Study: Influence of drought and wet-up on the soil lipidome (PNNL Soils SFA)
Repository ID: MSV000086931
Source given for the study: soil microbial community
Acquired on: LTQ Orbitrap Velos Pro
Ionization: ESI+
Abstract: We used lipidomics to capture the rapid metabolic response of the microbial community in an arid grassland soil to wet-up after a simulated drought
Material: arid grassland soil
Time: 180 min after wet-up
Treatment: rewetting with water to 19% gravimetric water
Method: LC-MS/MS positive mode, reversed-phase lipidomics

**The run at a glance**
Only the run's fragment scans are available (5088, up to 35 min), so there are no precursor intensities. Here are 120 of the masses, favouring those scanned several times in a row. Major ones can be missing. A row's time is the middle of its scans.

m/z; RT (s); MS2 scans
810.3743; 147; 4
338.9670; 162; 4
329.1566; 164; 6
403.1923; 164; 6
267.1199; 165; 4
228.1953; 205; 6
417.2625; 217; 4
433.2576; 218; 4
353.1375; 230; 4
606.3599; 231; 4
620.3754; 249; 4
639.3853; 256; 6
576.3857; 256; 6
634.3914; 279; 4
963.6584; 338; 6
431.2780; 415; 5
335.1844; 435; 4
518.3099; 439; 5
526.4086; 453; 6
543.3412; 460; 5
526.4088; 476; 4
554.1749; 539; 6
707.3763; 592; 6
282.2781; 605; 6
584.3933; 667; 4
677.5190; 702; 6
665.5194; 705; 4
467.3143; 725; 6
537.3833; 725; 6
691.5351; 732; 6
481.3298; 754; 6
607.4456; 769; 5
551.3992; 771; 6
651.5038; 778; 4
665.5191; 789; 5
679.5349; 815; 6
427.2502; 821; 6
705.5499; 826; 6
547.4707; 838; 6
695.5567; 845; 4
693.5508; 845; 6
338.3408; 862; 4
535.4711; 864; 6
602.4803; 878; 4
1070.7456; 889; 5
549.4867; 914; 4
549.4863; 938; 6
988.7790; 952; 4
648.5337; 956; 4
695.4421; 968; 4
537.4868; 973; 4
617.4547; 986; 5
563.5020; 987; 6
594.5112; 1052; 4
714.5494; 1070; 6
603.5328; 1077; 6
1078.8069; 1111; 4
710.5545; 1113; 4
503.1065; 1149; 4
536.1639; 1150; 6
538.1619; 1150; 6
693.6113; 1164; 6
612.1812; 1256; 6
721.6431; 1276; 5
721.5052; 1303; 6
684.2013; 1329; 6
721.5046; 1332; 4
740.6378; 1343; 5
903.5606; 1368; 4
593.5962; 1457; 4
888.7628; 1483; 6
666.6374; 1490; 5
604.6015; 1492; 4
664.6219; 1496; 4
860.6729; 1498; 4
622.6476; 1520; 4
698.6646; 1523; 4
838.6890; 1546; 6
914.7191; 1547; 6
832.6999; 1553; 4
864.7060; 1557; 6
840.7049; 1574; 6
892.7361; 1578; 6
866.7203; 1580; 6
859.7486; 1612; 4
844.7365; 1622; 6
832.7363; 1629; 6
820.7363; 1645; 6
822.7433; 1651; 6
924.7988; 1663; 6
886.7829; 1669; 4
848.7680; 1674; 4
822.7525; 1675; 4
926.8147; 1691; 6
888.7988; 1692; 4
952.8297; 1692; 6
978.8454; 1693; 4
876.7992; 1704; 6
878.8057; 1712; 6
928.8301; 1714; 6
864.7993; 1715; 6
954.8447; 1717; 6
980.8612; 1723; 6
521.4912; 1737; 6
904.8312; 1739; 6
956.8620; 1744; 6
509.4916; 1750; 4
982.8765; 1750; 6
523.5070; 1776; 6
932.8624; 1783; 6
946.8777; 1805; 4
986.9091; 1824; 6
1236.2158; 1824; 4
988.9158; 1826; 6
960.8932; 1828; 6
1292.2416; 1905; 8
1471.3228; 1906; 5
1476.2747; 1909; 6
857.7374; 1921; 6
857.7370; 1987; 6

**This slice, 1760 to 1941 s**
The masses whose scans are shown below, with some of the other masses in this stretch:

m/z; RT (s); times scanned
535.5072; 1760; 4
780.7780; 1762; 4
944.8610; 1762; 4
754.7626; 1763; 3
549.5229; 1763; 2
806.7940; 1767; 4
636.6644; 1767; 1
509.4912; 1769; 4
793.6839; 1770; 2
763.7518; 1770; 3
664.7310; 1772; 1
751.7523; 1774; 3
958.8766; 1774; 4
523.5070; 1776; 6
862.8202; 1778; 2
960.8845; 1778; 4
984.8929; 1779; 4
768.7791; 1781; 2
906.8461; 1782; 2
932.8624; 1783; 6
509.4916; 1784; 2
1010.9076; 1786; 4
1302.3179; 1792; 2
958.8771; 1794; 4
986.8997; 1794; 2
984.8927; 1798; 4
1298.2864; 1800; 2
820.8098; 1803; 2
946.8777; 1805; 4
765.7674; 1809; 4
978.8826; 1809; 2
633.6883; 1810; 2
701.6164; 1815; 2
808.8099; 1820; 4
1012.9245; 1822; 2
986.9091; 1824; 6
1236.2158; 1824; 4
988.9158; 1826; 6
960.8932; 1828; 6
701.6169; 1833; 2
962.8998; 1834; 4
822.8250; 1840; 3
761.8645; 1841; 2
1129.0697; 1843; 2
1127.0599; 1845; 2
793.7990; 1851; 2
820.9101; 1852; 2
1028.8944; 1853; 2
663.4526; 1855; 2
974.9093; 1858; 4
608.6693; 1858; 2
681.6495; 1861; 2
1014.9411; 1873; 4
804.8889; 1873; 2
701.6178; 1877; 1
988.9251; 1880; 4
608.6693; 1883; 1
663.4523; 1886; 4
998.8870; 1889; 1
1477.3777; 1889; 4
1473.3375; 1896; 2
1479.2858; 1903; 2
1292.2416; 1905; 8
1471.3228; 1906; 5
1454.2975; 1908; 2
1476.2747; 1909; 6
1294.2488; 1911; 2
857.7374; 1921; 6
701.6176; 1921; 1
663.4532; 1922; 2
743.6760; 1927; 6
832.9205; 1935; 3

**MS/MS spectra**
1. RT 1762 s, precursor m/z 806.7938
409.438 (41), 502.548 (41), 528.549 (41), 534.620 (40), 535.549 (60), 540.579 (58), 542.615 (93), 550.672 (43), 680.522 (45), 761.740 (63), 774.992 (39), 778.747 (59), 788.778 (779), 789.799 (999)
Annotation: Best ion formula, uncertain: C52H104NO4+.

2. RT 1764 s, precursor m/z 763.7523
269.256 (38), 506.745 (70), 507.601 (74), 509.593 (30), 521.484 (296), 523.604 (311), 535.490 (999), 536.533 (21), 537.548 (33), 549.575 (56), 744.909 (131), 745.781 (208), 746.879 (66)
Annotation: Best ion formula, uncertain: C50H99O4+. A better scan would help confirm this.

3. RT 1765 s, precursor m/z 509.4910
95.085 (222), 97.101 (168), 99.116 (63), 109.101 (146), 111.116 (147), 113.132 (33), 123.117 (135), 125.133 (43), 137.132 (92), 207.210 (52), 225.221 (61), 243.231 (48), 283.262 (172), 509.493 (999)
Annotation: Best ion formula, uncertain: C33H65O3+. Possibly formed in the source.
Peak formulas, by exact mass: 95.085 C7H11+; 97.101 C7H13+; 99.116 C7H15+; 109.101 C8H13+; 111.116 C8H15+; 113.132 C8H17+; 123.117 C9H15+; 125.133 C9H17+; 137.132 C10H17+; 207.210 C15H27+; 225.221 C15H29O+; 243.231 C15H31O2+; 283.262 C18H35O2+; 509.493 C33H65O3+ (precursor)

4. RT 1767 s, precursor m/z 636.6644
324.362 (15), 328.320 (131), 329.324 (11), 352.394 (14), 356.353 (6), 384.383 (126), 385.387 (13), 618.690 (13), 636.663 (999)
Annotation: Best ion formula, uncertain: C42H86NO2+.
Peak formulas, by exact mass: 324.362 C22H46N+; 328.320 C20H42NO2+; 352.394 C24H50N+; 356.353 C22H46NO2+; 384.383 C24H50NO2+; 636.663 C42H86NO2+ (precursor)

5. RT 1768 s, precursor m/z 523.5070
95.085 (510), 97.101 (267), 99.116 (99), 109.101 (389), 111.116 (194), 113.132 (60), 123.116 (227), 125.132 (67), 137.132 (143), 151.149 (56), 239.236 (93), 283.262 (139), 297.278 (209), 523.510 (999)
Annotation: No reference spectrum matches. Tentative formulas, best first: C34H67O3+ 0.87. Top candidate: [M+H]+ of C34H66O3. Under C34H67O3+: assigned ions: 297.278 C19H37O2+, 283.262 C18H35O2+, 239.236 C16H31O+, 151.149 C11H19+, 137.132 C10H17+, 125.132 C9H17+, 123.116 C9H15+, 113.132 C8H17+, 111.116 C8H15+, 109.101 C8H13+, 99.116 C7H15+, 97.101 C7H13+, 95.085 C7H11+.

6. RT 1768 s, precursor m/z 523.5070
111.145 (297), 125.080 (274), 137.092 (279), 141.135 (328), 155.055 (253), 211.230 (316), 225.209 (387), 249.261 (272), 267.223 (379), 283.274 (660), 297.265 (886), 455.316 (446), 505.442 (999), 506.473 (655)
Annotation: Best ion formula, uncertain: C34H67O3+. A better scan would help confirm this.

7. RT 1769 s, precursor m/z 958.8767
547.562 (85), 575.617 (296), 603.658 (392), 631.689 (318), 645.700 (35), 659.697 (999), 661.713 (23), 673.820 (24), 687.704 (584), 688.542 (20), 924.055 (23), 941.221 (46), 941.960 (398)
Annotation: Composition C61H116NO6+; not identified further. A better scan would help confirm this.

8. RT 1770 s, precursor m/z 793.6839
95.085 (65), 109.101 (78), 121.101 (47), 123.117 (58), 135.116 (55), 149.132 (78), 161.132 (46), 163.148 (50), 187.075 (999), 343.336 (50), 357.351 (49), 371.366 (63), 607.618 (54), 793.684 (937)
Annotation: C56H89O2+; most likely C56H88O2 as [M+H]+. No structure assigned. Class: Prenol lipids.
Peak formulas, by exact mass: 95.085 C7H11+; 109.101 C8H13+; 121.101 C9H13+; 123.117 C9H15+; 135.116 C10H15+; 149.132 C11H17+; 161.132 C12H17+; 163.148 C12H19+; 187.075 C12H11O2+; 343.336 C25H43+; 357.351 C26H45+; 371.366 C27H47+; 607.618 C44H79+ loss of C12H10O2; 793.684 C56H89O2+ (precursor)

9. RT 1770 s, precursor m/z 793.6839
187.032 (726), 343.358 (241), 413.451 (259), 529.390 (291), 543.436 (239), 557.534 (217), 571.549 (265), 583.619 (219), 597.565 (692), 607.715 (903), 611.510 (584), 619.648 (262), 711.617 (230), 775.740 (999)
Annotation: Composition C56H89O2+; not identified further. A better scan would help confirm this. Some main peaks are unassigned, so the spectrum may be mixed.

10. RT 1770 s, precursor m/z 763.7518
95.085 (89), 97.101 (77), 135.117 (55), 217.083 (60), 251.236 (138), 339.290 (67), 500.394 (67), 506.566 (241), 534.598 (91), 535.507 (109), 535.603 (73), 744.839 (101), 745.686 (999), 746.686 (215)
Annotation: Best ion formula, uncertain: C50H99O4+. A better scan would help confirm this.

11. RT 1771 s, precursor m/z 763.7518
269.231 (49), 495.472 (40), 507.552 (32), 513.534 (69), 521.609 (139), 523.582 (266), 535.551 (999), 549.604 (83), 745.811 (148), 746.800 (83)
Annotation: Best ion formula, uncertain: C50H99O4+. A better scan would help confirm this. Some main peaks are unassigned, so the spectrum may be mixed.

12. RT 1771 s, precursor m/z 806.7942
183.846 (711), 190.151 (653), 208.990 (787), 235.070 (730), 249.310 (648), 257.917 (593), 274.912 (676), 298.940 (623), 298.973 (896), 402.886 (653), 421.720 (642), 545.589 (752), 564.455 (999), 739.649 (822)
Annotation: Best ion formula, uncertain: C52H104NO4+. A better scan would help confirm this.

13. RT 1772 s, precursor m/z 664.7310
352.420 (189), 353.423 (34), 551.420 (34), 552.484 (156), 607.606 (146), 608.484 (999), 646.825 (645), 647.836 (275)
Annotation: Reads as inorganic or metal-containing ion. A better scan would help confirm this.

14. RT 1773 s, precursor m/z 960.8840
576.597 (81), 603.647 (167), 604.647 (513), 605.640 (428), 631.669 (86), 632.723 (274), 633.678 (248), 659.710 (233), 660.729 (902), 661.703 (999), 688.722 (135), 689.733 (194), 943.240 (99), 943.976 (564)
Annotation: Composition C61H116NO6+; not identified further. What was isolated is the M+2 isotope of that ion.

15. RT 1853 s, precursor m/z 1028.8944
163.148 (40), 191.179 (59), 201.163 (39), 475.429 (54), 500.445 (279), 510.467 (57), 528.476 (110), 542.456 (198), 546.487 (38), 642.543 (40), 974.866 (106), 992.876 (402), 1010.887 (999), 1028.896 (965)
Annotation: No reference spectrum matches. No confident formula. Losses from the precursor: H2O to 1010.887, 2 H2O to 992.876, 3 H2O to 974.866.

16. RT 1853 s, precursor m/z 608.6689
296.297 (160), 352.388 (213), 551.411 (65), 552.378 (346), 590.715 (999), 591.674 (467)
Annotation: Reads as inorganic or metal-containing ion.

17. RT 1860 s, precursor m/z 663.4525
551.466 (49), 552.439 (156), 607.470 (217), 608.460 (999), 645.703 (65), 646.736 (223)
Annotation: Composition C42H64O4P+; not identified further. A better scan would help confirm this. Some main peaks are unassigned, so the spectrum may be mixed.

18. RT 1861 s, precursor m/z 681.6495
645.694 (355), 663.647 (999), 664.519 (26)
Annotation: Composition C42H85N2O4+; not identified further. A better scan would help confirm this.

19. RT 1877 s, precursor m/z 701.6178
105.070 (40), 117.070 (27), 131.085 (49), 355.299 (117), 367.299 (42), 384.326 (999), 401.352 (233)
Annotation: [M+H]+ of C44H80N2O4; a weak lead is CCCCCCC(O)CCCCCCCCCCC(=O)NCc1cccc(CNC(=O)CCCCCCCCCCC(O)CCCCCC)c1 or something close to it. Class: Fatty Acyls.
Peak formulas, by exact mass: 131.085 C10H11+; 355.299 C25H39O+; 367.299 C26H39O+; 384.326 C26H42NO+; 401.352 C26H45N2O+

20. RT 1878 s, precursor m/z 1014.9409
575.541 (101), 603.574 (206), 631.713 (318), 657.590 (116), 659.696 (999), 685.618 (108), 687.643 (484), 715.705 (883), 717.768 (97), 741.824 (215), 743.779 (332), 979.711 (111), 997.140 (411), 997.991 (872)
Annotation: Best ion formula, uncertain: C65H124NO6+.

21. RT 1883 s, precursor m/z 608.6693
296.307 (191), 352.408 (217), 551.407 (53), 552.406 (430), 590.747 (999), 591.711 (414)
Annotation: Reads as inorganic or metal-containing ion.

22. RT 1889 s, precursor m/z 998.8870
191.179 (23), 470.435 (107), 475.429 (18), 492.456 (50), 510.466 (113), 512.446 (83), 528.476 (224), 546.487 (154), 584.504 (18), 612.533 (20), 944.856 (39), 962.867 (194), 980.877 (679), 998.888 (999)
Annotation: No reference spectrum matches. No confident formula. Losses from the precursor: H2O to 980.877, 2 H2O to 962.867.

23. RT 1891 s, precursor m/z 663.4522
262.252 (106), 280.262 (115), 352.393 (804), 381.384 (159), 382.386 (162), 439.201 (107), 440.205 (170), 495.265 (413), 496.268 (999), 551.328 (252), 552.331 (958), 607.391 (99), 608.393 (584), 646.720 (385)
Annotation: Composition C42H64O4P+; not identified further. Some main peaks are unassigned, so the spectrum may be mixed.

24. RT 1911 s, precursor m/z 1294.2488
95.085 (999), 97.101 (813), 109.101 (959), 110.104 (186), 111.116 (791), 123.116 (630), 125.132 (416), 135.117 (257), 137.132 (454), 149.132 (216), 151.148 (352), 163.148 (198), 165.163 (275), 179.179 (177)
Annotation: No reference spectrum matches. No confident formula. Small ions: 165.163 C12H21+, 163.148 C12H19+, 151.148 C11H19+, 149.132 C11H17+, 137.132 C10H17+, 135.117 C10H15+, 125.132 C9H17+, 123.116 C9H15+, 111.116 C8H15+, 109.101 C8H13+, 97.101 C7H13+, 95.085 C7H11+.

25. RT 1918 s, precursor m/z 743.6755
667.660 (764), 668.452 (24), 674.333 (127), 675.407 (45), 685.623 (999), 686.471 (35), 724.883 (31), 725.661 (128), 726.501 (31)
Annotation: Best ion formula, uncertain: C49H88N2NaO+. A better scan would help confirm this.
Peak formulas, by exact mass: 685.623 C47H82NaO+ loss of C2H6N2

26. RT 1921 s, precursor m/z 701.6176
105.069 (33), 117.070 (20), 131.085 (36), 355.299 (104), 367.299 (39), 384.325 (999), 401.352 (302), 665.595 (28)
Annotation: [M+H]+ of C44H80N2O4; a weak lead is CCCCCCC(O)CCCCCCCCCCC(=O)NCc1cccc(CNC(=O)CCCCCCCCCCC(O)CCCCCC)c1 or something close to it. Class: Fatty Acyls.
Peak formulas, by exact mass: 355.299 C25H39O+; 384.325 C26H42NO+; 401.352 C26H45N2O+

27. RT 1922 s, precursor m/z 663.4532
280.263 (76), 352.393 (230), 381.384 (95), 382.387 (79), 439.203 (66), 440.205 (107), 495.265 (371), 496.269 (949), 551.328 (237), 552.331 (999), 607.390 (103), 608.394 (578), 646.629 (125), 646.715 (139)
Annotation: Composition C42H64O4P+; not identified further.

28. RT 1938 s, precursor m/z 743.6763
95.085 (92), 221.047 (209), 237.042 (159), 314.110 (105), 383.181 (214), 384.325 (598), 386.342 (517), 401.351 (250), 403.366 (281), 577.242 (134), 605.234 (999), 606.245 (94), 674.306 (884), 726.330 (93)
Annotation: Best ion formula, uncertain: C49H88N2NaO+. A better scan would help confirm this.

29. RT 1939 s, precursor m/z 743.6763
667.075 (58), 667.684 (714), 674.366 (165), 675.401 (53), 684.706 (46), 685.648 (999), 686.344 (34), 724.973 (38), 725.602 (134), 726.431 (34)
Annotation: Best ion formula, uncertain: C49H88N2NaO+. A better scan would help confirm this.
Peak formulas, by exact mass: 685.648 C47H84NNa+•

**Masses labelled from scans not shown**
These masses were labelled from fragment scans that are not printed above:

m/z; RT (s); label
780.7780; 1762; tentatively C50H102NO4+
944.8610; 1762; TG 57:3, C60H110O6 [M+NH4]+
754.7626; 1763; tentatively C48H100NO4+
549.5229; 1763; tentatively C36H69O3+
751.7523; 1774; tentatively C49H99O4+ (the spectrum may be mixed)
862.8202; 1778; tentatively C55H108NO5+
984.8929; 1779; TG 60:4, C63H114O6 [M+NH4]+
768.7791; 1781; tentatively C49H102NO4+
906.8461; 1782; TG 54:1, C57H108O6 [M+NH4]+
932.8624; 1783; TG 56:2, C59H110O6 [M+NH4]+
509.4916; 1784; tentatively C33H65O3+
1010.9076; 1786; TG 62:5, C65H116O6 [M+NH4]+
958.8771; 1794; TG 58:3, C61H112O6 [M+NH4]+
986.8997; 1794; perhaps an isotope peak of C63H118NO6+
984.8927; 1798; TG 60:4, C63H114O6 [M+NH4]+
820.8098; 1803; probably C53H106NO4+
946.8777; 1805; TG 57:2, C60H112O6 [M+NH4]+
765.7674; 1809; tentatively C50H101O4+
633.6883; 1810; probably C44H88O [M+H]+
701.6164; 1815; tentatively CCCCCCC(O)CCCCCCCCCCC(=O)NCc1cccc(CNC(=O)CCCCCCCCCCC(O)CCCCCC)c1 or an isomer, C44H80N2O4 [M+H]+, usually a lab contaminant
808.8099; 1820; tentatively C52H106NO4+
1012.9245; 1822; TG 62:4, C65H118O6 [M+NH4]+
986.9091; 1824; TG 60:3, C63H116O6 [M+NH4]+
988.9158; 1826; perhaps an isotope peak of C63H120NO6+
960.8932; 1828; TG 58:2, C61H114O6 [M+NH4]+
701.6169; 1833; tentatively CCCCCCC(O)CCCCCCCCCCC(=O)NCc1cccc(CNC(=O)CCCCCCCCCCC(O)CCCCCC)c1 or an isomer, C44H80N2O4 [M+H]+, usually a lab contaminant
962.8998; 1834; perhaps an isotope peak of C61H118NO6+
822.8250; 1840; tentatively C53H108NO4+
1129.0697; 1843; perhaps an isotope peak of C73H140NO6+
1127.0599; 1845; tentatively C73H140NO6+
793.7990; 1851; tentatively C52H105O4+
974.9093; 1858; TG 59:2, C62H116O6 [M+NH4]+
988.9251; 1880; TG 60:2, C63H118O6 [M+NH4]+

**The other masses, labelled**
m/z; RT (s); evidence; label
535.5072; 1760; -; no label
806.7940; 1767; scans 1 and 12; tentatively C52H104NO4+
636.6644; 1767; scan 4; tentatively C42H86NO2+
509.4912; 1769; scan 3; tentatively C33H65O3+
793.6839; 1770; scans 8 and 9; probably C56H88O2 [M+H]+
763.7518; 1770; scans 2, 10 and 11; tentatively C50H99O4+
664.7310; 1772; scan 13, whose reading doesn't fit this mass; no label
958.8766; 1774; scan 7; probably C61H116NO6+
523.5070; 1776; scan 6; tentatively C34H67O3+
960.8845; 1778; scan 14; perhaps an isotope peak of C61H116NO6+
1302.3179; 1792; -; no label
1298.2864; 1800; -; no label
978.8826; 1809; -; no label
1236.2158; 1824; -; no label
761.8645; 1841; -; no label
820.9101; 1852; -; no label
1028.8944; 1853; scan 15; no label
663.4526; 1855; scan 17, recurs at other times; probably C42H64O4P+ (the spectrum may be mixed) (perhaps background, or a peak's tail)
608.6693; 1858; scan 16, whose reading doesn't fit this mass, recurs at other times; no label (perhaps background, or a peak's tail)
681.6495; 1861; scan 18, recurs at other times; probably C42H85N2O4+ (perhaps background, or a peak's tail)
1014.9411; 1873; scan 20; tentatively C65H124NO6+
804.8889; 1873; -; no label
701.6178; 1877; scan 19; tentatively CCCCCCC(O)CCCCCCCCCCC(=O)NCc1cccc(CNC(=O)CCCCCCCCCCC(O)CCCCCC)c1 or an isomer, C44H80N2O4 [M+H]+, usually a lab contaminant
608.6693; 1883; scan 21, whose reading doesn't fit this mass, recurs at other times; no label (perhaps background, or a peak's tail)
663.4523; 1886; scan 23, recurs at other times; probably C42H64O4P+ (the spectrum may be mixed) (perhaps background, or a peak's tail)
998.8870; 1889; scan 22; no label
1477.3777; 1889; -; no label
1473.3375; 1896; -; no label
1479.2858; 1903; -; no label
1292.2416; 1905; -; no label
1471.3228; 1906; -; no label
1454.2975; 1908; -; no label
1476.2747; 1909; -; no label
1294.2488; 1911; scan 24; no label
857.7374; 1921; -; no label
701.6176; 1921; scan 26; tentatively CCCCCCC(O)CCCCCCCCCCC(=O)NCc1cccc(CNC(=O)CCCCCCCCCCC(O)CCCCCC)c1 or an isomer, C44H80N2O4 [M+H]+, usually a lab contaminant
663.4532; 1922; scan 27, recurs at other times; probably C42H64O4P+ (perhaps background, or a peak's tail)
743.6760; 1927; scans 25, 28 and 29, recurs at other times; tentatively C49H88N2NaO+ (perhaps background, or a peak's tail)
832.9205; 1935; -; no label